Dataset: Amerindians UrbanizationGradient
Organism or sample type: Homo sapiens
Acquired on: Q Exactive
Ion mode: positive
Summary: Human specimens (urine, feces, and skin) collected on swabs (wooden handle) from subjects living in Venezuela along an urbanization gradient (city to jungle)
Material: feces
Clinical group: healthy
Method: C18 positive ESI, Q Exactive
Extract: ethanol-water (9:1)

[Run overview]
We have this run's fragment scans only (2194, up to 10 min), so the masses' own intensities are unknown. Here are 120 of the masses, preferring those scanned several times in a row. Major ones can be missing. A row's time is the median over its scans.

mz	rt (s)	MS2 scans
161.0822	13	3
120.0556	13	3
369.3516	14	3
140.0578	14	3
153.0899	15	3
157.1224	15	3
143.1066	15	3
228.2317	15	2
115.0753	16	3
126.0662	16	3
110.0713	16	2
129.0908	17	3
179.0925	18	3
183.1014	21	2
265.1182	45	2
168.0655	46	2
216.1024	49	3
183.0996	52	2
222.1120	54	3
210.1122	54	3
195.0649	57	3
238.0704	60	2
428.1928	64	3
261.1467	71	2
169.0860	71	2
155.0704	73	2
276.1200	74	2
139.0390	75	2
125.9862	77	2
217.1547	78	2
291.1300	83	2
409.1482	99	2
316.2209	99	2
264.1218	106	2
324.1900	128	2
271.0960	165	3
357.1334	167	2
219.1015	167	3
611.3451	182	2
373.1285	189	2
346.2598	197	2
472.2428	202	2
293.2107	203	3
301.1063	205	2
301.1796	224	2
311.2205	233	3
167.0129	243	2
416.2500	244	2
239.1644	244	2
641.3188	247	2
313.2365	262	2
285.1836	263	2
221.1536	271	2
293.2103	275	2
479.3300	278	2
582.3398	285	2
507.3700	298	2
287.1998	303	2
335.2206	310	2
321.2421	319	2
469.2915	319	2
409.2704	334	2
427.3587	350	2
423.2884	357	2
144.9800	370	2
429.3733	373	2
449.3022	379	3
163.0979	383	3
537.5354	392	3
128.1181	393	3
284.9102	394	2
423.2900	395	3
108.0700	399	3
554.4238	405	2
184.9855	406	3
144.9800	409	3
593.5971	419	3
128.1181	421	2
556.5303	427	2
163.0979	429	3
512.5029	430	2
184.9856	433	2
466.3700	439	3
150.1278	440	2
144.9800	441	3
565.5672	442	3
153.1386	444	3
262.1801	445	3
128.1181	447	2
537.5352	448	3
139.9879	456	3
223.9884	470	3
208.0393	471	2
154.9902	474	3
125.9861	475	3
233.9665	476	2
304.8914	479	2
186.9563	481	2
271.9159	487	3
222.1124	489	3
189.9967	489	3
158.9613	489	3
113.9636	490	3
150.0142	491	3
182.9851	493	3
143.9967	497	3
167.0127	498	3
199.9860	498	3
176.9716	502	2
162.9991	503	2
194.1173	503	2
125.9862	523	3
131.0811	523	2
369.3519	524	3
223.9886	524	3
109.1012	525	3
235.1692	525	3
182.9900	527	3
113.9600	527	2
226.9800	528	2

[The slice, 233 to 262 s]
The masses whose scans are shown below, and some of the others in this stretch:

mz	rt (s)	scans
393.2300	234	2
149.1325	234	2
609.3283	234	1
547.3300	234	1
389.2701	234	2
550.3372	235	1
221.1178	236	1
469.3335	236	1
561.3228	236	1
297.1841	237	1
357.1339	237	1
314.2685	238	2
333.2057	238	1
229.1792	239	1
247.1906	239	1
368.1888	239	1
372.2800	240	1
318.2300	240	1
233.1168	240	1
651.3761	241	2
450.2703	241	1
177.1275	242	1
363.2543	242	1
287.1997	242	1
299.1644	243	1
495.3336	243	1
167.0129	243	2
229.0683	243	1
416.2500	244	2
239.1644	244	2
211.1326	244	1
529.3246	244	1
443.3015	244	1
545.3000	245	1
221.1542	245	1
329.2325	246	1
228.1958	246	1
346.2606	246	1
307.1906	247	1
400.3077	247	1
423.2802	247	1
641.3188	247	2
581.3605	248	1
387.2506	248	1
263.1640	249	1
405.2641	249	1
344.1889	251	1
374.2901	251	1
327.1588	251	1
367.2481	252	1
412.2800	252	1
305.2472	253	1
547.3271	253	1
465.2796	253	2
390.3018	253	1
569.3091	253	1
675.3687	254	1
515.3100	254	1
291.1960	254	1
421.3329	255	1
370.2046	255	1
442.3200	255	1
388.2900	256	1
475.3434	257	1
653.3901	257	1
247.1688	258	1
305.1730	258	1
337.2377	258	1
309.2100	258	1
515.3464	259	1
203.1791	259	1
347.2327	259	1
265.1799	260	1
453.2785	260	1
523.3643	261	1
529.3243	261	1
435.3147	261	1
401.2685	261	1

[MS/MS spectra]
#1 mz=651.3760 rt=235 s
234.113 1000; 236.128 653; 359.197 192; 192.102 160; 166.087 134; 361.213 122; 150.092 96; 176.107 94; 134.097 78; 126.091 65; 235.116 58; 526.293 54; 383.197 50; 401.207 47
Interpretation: Tentative composition C33H56NaO11+. This scan alone may not settle the call. Some main peaks are unassigned, so the spectrum may be mixed.

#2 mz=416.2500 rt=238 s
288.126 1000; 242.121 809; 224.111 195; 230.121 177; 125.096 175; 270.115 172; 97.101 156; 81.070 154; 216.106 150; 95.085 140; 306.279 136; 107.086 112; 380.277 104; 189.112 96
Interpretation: Small ions: 107.086 C8H11+, 97.101 C7H13+, 95.085 C7H11+, 81.070 C6H9+.

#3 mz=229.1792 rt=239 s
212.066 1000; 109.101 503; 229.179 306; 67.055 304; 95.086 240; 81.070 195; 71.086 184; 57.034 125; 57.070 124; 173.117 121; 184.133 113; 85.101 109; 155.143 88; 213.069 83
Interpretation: Composition C13H25O3+; not identified further. Confidence 1.00.
Annotated peaks: 57.034 = C3H5O+ | 57.070 = C4H9+ | 67.055 = C5H7+ | 71.086 = C5H11+ | 81.070 = C6H9+ | 85.101 = C6H13+ | 95.086 = C7H11+ | 109.101 = C8H13+ | 155.143 = C10H19O+ | 173.117 = C9H17O3+ | 229.179 = C13H25O3+ (precursor)

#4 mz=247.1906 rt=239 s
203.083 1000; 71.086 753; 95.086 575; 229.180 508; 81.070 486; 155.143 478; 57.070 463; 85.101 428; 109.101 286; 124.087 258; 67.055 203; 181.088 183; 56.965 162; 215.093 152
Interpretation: Composition C13H27O4+; not identified further. Confidence 1.00. Likely class: Glycerolipids.
Annotated peaks: 57.070 = C4H9+ | 67.055 = C5H7+ | 71.086 = C5H11+ | 81.070 = C6H9+ | 85.101 = C6H13+ | 95.086 = C7H11+ | 109.101 = C8H13+ | 155.143 = C10H19O+ | 229.180 = C13H25O3+

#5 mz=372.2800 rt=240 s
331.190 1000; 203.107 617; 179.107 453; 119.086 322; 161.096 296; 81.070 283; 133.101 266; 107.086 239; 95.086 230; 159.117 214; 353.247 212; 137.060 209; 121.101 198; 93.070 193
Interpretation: Small ions: 159.117 C12H15+, 133.101 C10H13+, 119.086 C9H11+, 107.086 C8H11+, 95.086 C7H11+, 93.070 C7H9+, 81.070 C6H9+.

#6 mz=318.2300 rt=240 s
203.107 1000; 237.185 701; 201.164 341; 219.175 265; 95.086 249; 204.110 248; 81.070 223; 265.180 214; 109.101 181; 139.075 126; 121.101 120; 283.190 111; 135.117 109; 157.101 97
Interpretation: Likely formula C16H28O5 ([M+NH4]+, ion C16H32NO5+). Confidence 0.95.
Annotated peaks: 81.070 = C6H9+ | 95.086 = C7H11+ | 109.101 = C8H13+ | 135.117 = C10H15+ | 139.075 = C8H11O2+ | 157.101 = C12H13+ | 201.164 = C15H21+ | 219.175 = C15H23O+ | 237.185 = C15H25O2+ | 265.180 = C16H25O3+ | 283.190 = C16H27O4+

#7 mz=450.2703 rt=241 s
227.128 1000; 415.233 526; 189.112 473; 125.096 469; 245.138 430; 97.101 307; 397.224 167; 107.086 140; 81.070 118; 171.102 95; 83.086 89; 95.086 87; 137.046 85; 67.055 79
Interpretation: Tentative composition C21H40NO9+.
Annotated peaks: 67.055 = C5H7+ | 81.070 = C6H9+ | 83.086 = C6H11+ | 95.086 = C7H11+ | 97.101 = C7H13+ | 107.086 = C8H11+ | 125.096 = C8H13O+ | 171.102 = C9H15O3+ | 189.112 = C9H17O4+ | 227.128 = C12H19O4+ | 245.138 = C12H21O5+ | 397.224 = C21H33O7+ | 415.233 = C21H35O8+

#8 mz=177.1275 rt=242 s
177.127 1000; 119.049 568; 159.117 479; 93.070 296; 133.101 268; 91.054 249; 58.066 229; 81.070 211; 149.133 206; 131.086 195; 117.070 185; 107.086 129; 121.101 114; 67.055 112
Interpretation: Composition C12H17O+; not identified further. Confidence 1.00.
Annotated peaks: 67.055 = C5H7+ | 81.070 = C6H9+ | 91.054 = C7H7+ | 93.070 = C7H9+ | 107.086 = C8H11+ | 117.070 = C9H9+ | 119.049 = C8H7O+ | 131.086 = C10H11+ | 133.101 = C10H13+ | 149.133 = C11H17+ | 159.117 = C12H15+ | 177.127 = C12H17O+ (precursor)

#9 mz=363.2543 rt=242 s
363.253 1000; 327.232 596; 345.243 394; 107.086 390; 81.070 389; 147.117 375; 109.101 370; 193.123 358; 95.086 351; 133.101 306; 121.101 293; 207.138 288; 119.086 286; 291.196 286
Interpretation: Composition C22H35O4+; not identified further. Confidence 0.98.
Annotated peaks: 81.070 = C6H9+ | 95.086 = C7H11+ | 107.086 = C8H11+ | 109.101 = C8H13+ | 119.086 = C9H11+ | 133.101 = C10H13+ | 147.117 = C11H15+ | 193.123 = C12H17O2+ | 207.138 = C13H19O2+ | 291.196 = C18H27O3+ | 327.232 = C22H31O2+ | 345.243 = C22H33O3+ | 363.253 = C22H35O4+ (precursor)

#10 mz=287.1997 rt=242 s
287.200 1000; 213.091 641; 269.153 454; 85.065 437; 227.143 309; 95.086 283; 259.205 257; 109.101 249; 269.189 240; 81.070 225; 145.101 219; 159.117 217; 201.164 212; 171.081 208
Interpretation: Composition C19H27O2+; not identified further. Confidence 0.94.
Annotated peaks: 81.070 = C6H9+ | 85.065 = C5H9O+ | 95.086 = C7H11+ | 109.101 = C8H13+ | 145.101 = C11H13+ | 159.117 = C12H15+ | 171.081 = C12H11O+ | 201.164 = C15H21+ | 227.143 = C16H19O+ | 259.205 = C18H27O+ | 269.189 = C19H25O+ | 287.200 = C19H27O2+ (precursor)

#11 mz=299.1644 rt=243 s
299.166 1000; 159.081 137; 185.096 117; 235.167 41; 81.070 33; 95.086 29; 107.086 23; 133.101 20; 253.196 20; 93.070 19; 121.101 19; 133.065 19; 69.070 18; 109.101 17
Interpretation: Tentative composition C19H23O3+. Confidence 0.80.
Annotated peaks: 69.070 = C5H9+ | 81.070 = C6H9+ | 93.070 = C7H9+ | 95.086 = C7H11+ | 107.086 = C8H11+ | 109.101 = C8H13+ | 133.065 = C9H9O+ | 133.101 = C10H13+ | 159.081 = C11H11O+ | 185.096 = C13H13O+ | 299.166 = C19H23O3+ (precursor)

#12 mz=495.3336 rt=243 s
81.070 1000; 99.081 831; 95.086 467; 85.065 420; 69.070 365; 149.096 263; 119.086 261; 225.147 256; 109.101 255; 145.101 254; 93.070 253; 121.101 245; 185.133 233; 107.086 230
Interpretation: Composition C28H47O7+; not identified further. Confidence 0.99.
Annotated peaks: 69.070 = C5H9+ | 81.070 = C6H9+ | 85.065 = C5H9O+ | 93.070 = C7H9+ | 95.086 = C7H11+ | 99.081 = C6H11O+ | 107.086 = C8H11+ | 109.101 = C8H13+ | 119.086 = C9H11+ | 145.101 = C11H13+ | 149.096 = C10H13O+ | 185.133 = C14H17+ | 225.147 = C13H21O3+
Ranked candidates for C28H46O7 [M+H]+: Pladienolide A, CCC(O)C(C)C1OC1CC(C)C=CC=C(C)C1OC(=O)CC(O)CCC(C)(O)C(O)C=CC1C: 0.10 | CCC(O)C(C)C1OC1CC(C)C=CC=CC1OC(=O)C(C)C(O)CCC(C)(O)C(O)C=CC1C: 0.07 | CCC(O)C(C)C1OC1CC(C)(O)C=CC=C(C)C1OC(=O)CC(O)CCC(C)(O)CC=CC1C: 0.04 | CCC(O)C(C)C1OC1CC(C)C=CC=C(C)C1OC(=O)CC(O)CCC(C)(O)CCC(=O)C1C: 0.03 | something else: 0.76

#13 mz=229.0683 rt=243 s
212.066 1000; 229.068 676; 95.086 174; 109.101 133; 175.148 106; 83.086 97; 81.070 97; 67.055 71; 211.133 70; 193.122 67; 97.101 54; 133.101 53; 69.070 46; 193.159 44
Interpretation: Tentative composition C14H13OS+. The call may need more than this one scan. Confidence 0.70.
Annotated peaks: 67.055 = C5H7+ | 81.070 = C6H9+ | 212.066 = C14H12S+• | 229.068 = C14H13OS+ (precursor)
Ranked candidates for C14H12OS [M+H]+: 2,8-dimethyldibenzothiophene 5-oxide, Cc1ccc2c(c1)-c1cc(C)ccc1S2=O: 0.11 | 2-methyl-9H-thioxanthene 10-oxide, Cc1ccc2c(c1)Cc1ccccc1S2=O: 0.03 | something else: 0.86

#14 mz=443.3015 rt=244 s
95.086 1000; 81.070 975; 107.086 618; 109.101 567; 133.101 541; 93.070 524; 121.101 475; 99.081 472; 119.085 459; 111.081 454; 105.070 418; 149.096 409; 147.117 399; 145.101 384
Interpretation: Formula only (level 4): C24H42O7, [M+H]+.
Annotated peaks: 81.070 = C6H9+ | 93.070 = C7H9+ | 95.086 = C7H11+ | 99.081 = C6H11O+ | 105.070 = C8H9+ | 107.086 = C8H11+ | 109.101 = C8H13+ | 111.081 = C7H11O+ | 119.085 = C9H11+ | 133.101 = C10H13+ | 145.101 = C11H13+ | 147.117 = C11H15+ | 149.096 = C10H13O+

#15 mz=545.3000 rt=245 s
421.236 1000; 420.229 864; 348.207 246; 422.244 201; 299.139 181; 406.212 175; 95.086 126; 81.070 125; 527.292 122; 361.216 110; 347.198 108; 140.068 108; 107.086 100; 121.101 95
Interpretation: Mass differences fit H2O to 527.292. Small ions: 107.086 C8H11+, 95.086 C7H11+, 81.070 C6H9+. Formula candidates: C33H41N2O5+ 0.31.

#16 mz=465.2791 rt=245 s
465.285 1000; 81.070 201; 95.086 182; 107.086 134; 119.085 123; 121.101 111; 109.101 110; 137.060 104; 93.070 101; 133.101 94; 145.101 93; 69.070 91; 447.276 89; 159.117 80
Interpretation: Small ions: 159.117 C12H15+, 145.101 C11H13+, 133.101 C10H13+, 119.085 C9H11+, 109.101 C8H13+, 107.086 C8H11+, 95.086 C7H11+, 93.070 C7H9+, 81.070 C6H9+, 69.070 C5H9+. Formula candidates: C33H37O2+ 0.17.

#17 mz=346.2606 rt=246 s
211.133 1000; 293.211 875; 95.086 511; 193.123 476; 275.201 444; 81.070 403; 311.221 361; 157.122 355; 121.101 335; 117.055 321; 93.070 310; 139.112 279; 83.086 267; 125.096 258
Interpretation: Likely formula C18H32O5 ([M+NH4]+, ion C18H36NO5+). Confidence 0.96.
Annotated peaks: 81.070 = C6H9+ | 83.086 = C6H11+ | 93.070 = C7H9+ | 95.086 = C7H11+ | 117.055 = C5H9O3+ | 125.096 = C8H13O+ | 139.112 = C9H15O+ | 157.122 = C9H17O2+ | 275.201 = C18H27O2+ | 293.211 = C18H29O3+ | 311.221 = C18H31O4+

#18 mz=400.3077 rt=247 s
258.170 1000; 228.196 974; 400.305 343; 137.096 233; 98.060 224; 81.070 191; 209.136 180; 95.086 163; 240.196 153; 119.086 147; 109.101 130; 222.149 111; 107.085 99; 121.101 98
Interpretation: Tentative composition C22H42NO5+. Confidence 0.70.
Annotated peaks: 81.070 = C6H9+ | 95.086 = C7H11+ | 98.060 = C5H8NO+ | 107.085 = C8H11+ | 109.101 = C8H13+ | 119.086 = C9H11+ | 137.096 = C9H13O+ | 228.196 = C13H26NO2+ | 240.196 = C14H26NO2+ | 258.170 = C13H24NO4+ | 400.305 = C22H42NO5+ (precursor)

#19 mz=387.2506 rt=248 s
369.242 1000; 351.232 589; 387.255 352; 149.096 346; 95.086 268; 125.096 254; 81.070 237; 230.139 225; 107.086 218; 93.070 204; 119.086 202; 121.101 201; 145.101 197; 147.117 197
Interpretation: Tentative composition C24H35O4+. This ion alone may not settle the call. Confidence 0.74.
Annotated peaks: 81.070 = C6H9+ | 93.070 = C7H9+ | 95.086 = C7H11+ | 107.086 = C8H11+ | 119.086 = C9H11+ | 125.096 = C8H13O+ | 145.101 = C11H13+ | 147.117 = C11H15+ | 149.096 = C10H13O+ | 351.232 = C24H31O2+ | 369.242 = C24H33O3+ | 387.255 = C24H35O4+ (precursor)

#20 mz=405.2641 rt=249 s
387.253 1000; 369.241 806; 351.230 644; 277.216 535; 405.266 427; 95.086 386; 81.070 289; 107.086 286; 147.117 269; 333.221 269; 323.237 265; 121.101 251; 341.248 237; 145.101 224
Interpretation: Likely formula C24H36O5 ([M+H]+, ion C24H37O5+). Confidence 0.81. Likely class: Steroids and steroid derivatives.
Annotated peaks: 81.070 = C6H9+ | 95.086 = C7H11+ | 107.086 = C8H11+ | 145.101 = C11H13+ | 147.117 = C11H15+ | 277.216 = C18H29O2+ | 323.237 = C23H31O+ | 333.221 = C24H29O+ | 341.248 = C23H33O2+ | 351.230 = C24H31O2+ | 369.241 = C24H33O3+ | 387.253 = C24H35O4+ | 405.266 = C24H37O5+ (precursor)
Ranked candidates for C24H36O5 [M+H]+: 12alpha-hydroxy-3,7-diketocholanic acid, CC(CCC(=O)O)C1CCC2C3C(=O)CC4CC(=O)CCC4(C)C3CC(O)C12C: 0.15 | 3alpha,12alpha-Dihydroxy-6-oxo-5beta-chol-7-en-24-oic Acid, CC(CCC(=O)O)C1CCC2C3=CC(=O)C4CC(O)CCC4(C)C3CC(O)C21C: 0.09 | 6,7-diketolithocholic acid, CC(CCC(=O)O)C1CCC2C3C(=O)C(=O)C4CC(O)CCC4(C)C3CCC12C: 0.04 | 3alpha-Hydroxy-1,7-dioxo-5beta-cholan-24-oic Acid, CC(CCC(=O)O)C1CCC2C3C(=O)CC4CC(O)CC(=O)C4(C)C3CCC12C: 0.04 | 2beta,3beta-Dihydroxy-6-oxo-5alpha-chol-7-en-24-oic acid, CC(CCC(=O)O)C1CCC2C3=CC(=O)C4CC(O)C(O)CC4(C)C3CCC21C: 0.03 | something else: 0.65

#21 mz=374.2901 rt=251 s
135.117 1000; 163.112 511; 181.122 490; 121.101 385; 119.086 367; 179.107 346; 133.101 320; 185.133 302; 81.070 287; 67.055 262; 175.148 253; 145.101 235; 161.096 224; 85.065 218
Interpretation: Likely formula C20H36O5 ([M+NH4]+, ion C20H40NO5+). Confidence 0.91.
Annotated peaks: 67.055 = C5H7+ | 81.070 = C6H9+ | 85.065 = C5H9O+ | 119.086 = C9H11+ | 133.101 = C10H13+ | 135.117 = C10H15+ | 145.101 = C11H13+ | 161.096 = C11H13O+ | 163.112 = C11H15O+ | 175.148 = C13H19+ | 179.107 = C11H15O2+ | 181.122 = C11H17O2+ | 185.133 = C14H17+

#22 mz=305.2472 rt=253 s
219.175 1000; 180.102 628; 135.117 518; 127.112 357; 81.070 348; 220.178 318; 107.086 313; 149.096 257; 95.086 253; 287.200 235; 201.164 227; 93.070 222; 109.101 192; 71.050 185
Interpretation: Small ions: 135.117 C10H15+, 109.101 C8H13+, 107.086 C8H11+, 95.086 C7H11+, 93.070 C7H9+, 81.070 C6H9+, 71.050 C4H7O+.

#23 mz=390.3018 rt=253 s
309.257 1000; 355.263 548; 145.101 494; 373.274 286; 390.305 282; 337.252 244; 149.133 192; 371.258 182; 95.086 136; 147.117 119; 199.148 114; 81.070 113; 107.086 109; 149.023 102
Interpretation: Composition C24H40NO3+; not identified further. Confidence 0.98. Likely class: Steroids and steroid derivatives.
Annotated peaks: 81.070 = C6H9+ | 95.086 = C7H11+ | 107.086 = C8H11+ | 145.101 = C11H13+ | 147.117 = C11H15+ | 149.023 = C8H5O3+ | 149.133 = C11H17+ | 199.148 = C15H19+ | 309.257 = C23H33+ | 337.252 = C24H33O+ | 355.263 = C24H35O2+ | 373.274 = C24H37O3+
Ranked candidates: CC(CCC(=O)O)C1CCC2C3=CCC4CCCCC4(C)C3CC(=O)C21C as [M+NH4]+ (in silico): 0.07 | CC(CCC(=O)O)C1CCC2C3CCC4CC(N)CCC4(C)C3CC(=O)C12C as [M+H]+ (in silico): 0.03 | something else: 0.90

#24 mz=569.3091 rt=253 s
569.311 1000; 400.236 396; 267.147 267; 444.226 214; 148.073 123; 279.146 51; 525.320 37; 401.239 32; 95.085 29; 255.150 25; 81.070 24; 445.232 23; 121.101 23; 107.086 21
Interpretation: Likely formula C32H42N4O4 ([M+Na]+, ion C32H42N4NaO4+). This ion alone may not settle the call. Confidence 0.75.
Annotated peaks: 81.070 = C6H9+ | 95.085 = C7H11+ | 107.086 = C8H11+ | 148.073 = C7H11NNaO+ | 255.150 = C16H19N2O+ | 525.320 = C31H42N4NaO2+ | 569.311 = C32H42N4NaO4+ (precursor)

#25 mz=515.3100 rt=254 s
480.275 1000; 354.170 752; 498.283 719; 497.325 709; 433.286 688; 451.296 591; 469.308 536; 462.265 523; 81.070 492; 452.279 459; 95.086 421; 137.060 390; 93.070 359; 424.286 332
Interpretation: Mass differences fit NH3 to 498.283, H2O + NH3 to 480.275, CH2O2 + H2O to 451.296. Formula candidates: C29H43N2O6+ 0.65. Assuming C29H43N2O6+: fragments: 498.283 C29H40NO6+, 480.275 C29H38NO5+, 469.308 C28H41N2O4+, 462.265 C29H36NO4+, 452.279 C28H38NO4+, 451.296 C28H39N2O3+, 433.286 C28H37N2O2+, 424.286 C27H38NO3+, 354.170 C21H24NO4+, 137.060 C8H9O2+, 95.086 C7H11+, 93.070 C7H9+, 81.070 C6H9+.

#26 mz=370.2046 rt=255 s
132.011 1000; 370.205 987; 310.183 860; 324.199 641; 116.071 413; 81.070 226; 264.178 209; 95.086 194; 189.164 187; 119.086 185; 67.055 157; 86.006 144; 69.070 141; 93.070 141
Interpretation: Likely formula C19H31NO4S ([M+H]+, ion C19H32NO4S+). Confidence 0.88. Likely class: Carboxylic acids and derivatives.
Annotated peaks: 67.055 = C5H7+ | 69.070 = C5H9+ | 81.070 = C6H9+ | 86.006 = C3H4NS+ | 93.070 = C7H9+ | 95.086 = C7H11+ | 116.071 = C5H10NO2+ | 119.086 = C9H11+ | 132.011 = C4H6NO2S+ | 189.164 = C14H21+ | 264.178 = C16H26NS+ | 310.183 = C17H28NO2S+ | 324.199 = C18H30NO2S+ | 370.205 = C19H32NO4S+ (precursor)

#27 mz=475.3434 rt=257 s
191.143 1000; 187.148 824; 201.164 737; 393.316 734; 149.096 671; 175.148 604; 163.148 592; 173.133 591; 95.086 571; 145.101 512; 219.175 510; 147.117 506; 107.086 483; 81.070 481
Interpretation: Likely formula C29H46O5 ([M+H]+, ion C29H47O5+). Confidence 0.90. Likely class: Prenol lipids.
Annotated peaks: 81.070 = C6H9+ | 95.086 = C7H11+ | 107.086 = C8H11+ | 145.101 = C11H13+ | 147.117 = C11H15+ | 149.096 = C10H13O+ | 163.148 = C12H19+ | 173.133 = C13H17+ | 175.148 = C13H19+ | 187.148 = C14H19+ | 191.143 = C13H19O+ | 201.164 = C15H21+ | 219.175 = C15H23O+ | 393.316 = C28H41O+

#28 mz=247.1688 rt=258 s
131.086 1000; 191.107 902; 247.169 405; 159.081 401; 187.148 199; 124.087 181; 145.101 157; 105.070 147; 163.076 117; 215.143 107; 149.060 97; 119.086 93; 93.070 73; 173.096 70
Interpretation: Composition C16H23O2+; not identified further. Confidence 1.00.
Annotated peaks: 93.070 = C7H9+ | 105.070 = C8H9+ | 119.086 = C9H11+ | 131.086 = C10H11+ | 145.101 = C11H13+ | 149.060 = C9H9O2+ | 159.081 = C11H11O+ | 163.076 = C10H11O2+ | 173.096 = C12H13O+ | 187.148 = C14H19+ | 191.107 = C12H15O2+ | 215.143 = C15H19O+ | 247.169 = C16H23O2+ (precursor)

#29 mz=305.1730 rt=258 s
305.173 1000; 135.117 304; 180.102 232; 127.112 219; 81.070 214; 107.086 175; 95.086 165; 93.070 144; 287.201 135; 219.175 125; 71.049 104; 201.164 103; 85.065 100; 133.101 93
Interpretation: Composition C16H26NaO4+; not identified further. This ion alone may not settle the call. Confidence 0.94.
Annotated peaks: 71.049 = C4H7O+ | 81.070 = C6H9+ | 85.065 = C5H9O+ | 93.070 = C7H9+ | 95.086 = C7H11+ | 107.086 = C8H11+ | 127.112 = C8H15O+ | 133.101 = C10H13+ | 135.117 = C10H15+ | 201.164 = C15H21+ | 219.175 = C15H23O+ | 305.173 = C16H26NaO4+ (precursor)

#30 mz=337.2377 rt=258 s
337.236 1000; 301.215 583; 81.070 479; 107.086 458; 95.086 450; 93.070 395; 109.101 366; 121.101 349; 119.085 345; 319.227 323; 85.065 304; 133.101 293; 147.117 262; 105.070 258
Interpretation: Composition C20H33O4+; not identified further. Confidence 1.00.
Annotated peaks: 81.070 = C6H9+ | 85.065 = C5H9O+ | 93.070 = C7H9+ | 95.086 = C7H11+ | 105.070 = C8H9+ | 107.086 = C8H11+ | 109.101 = C8H13+ | 119.085 = C9H11+ | 133.101 = C10H13+ | 147.117 = C11H15+ | 301.215 = C20H29O2+ | 319.227 = C20H31O3+ | 337.236 = C20H33O4+ (precursor)

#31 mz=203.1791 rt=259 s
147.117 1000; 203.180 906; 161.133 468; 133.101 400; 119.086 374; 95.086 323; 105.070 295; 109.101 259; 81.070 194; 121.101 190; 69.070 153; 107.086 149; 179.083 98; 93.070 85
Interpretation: Composition C15H23+; not identified further. Confidence 1.00.
Annotated peaks: 69.070 = C5H9+ | 81.070 = C6H9+ | 93.070 = C7H9+ | 95.086 = C7H11+ | 105.070 = C8H9+ | 107.086 = C8H11+ | 109.101 = C8H13+ | 119.086 = C9H11+ | 133.101 = C10H13+ | 147.117 = C11H15+ | 161.133 = C12H17+ | 203.180 = C15H23+ (precursor)

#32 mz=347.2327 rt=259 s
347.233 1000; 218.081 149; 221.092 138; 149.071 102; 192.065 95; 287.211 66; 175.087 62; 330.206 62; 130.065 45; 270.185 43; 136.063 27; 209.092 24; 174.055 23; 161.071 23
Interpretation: Likely formula C20H30N2O3 ([M+H]+, ion C20H31N2O3+). Confidence 0.90.
Annotated peaks: 130.065 = C9H8N+ | 136.063 = C7H8N2O+• | 149.071 = C8H9N2O+ | 161.071 = C9H9N2O+ | 174.055 = C10H8NO2+ | 175.087 = C10H11N2O+ | 192.065 = C10H10NO3+ | 209.092 = C10H13N2O3+ | 218.081 = C12H12NO3+ | 221.092 = C11H13N2O3+ | 270.185 = C18H24NO+ | 287.211 = C18H27N2O+ | 330.206 = C20H28NO3+ | 347.233 = C20H31N2O3+ (precursor)

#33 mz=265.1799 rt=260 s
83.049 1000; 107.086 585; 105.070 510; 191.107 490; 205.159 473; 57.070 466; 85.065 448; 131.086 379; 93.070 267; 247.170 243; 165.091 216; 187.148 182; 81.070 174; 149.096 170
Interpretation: Composition C16H25O3+; not identified further. Confidence 1.00. Likely class: Prenol lipids.
Annotated peaks: 57.070 = C4H9+ | 81.070 = C6H9+ | 83.049 = C5H7O+ | 85.065 = C5H9O+ | 93.070 = C7H9+ | 105.070 = C8H9+ | 107.086 = C8H11+ | 131.086 = C10H11+ | 149.096 = C10H13O+ | 165.091 = C10H13O2+ | 187.148 = C14H19+ | 191.107 = C12H15O2+ | 205.159 = C14H21O+ | 247.170 = C16H23O2+

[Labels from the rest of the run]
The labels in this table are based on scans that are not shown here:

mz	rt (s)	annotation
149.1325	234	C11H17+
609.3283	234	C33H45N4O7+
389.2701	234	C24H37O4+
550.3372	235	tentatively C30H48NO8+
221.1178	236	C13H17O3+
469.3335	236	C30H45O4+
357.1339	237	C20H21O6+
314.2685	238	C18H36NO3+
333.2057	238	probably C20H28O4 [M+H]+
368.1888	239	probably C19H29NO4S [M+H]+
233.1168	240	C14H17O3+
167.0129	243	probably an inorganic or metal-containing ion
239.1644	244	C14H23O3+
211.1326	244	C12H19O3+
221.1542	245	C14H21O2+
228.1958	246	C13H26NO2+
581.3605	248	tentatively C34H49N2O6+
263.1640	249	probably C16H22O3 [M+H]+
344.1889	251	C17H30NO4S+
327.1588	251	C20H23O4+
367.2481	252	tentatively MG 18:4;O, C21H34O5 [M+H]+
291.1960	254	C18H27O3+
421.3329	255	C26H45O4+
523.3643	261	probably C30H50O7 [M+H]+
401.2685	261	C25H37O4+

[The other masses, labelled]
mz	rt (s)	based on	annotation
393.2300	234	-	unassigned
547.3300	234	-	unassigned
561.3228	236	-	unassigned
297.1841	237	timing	probably [M+H-2H2O]+ of the molecule that gives 333.2057 (C20H28O4)
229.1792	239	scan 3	C13H25O3+
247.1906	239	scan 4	C13H27O4+
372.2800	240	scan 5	unassigned
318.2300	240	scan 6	probably C16H28O5 [M+NH4]+
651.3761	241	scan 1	tentatively C33H56NaO11+ (the spectrum may be mixed)
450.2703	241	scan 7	tentatively C21H40NO9+
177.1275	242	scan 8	C12H17O+
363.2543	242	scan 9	C22H35O4+
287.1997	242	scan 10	C19H27O2+
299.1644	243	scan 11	tentatively C19H23O3+
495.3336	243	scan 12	C28H47O7+
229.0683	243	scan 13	tentatively C14H13OS+
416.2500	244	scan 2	unassigned
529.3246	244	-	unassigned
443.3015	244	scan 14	probably C24H42O7 [M+H]+
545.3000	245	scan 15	unassigned
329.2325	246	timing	probably [M+H]+ of the molecule that gives 346.2606 (C18H32O5)
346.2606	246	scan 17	probably C18H32O5 [M+NH4]+
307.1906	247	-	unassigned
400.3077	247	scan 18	tentatively C22H42NO5+
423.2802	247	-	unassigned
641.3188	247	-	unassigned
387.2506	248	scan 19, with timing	probably [M+H-H2O]+ of the molecule that gives 405.2641 (C24H36O5)
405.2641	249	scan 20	probably C24H36O5 [M+H]+
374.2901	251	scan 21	probably C20H36O5 [M+NH4]+
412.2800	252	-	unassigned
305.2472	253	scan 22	unassigned
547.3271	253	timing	probably [M+H]+ of the molecule that gives 569.3091 (C32H42N4O4)
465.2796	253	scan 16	unassigned
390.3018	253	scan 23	C24H40NO3+
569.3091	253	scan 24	probably C32H42N4O4 [M+Na]+
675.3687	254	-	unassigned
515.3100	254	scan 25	unassigned
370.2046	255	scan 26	probably C19H31NO4S [M+H]+
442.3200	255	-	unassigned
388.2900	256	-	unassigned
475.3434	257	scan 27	probably C29H46O5 [M+H]+
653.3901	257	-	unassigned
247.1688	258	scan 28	C16H23O2+
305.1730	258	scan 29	probably C16H26NaO4+
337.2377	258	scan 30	C20H33O4+
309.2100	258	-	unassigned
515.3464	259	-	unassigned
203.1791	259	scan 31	C15H23+
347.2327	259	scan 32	probably C20H30N2O3 [M+H]+
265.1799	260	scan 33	C16H25O3+
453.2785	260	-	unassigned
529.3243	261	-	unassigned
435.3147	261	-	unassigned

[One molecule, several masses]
- At 238 s, 2 masses probably come from one molecule, C20H28O4: 333.2057 [M+H]+ and 297.1841 [M+H-2H2O]+.
- At 246 s, 2 masses probably come from one molecule, C18H32O5: 346.2606 [M+NH4]+ and 329.2325 [M+H]+.
- At 249 s, 2 masses probably come from one molecule, C24H36O5: 405.2641 [M+H]+ and 387.2506 [M+H-H2O]+.
- At 253 s, 2 masses probably come from one molecule, C32H42N4O4: 569.3091 [M+Na]+ and 547.3271 [M+H]+.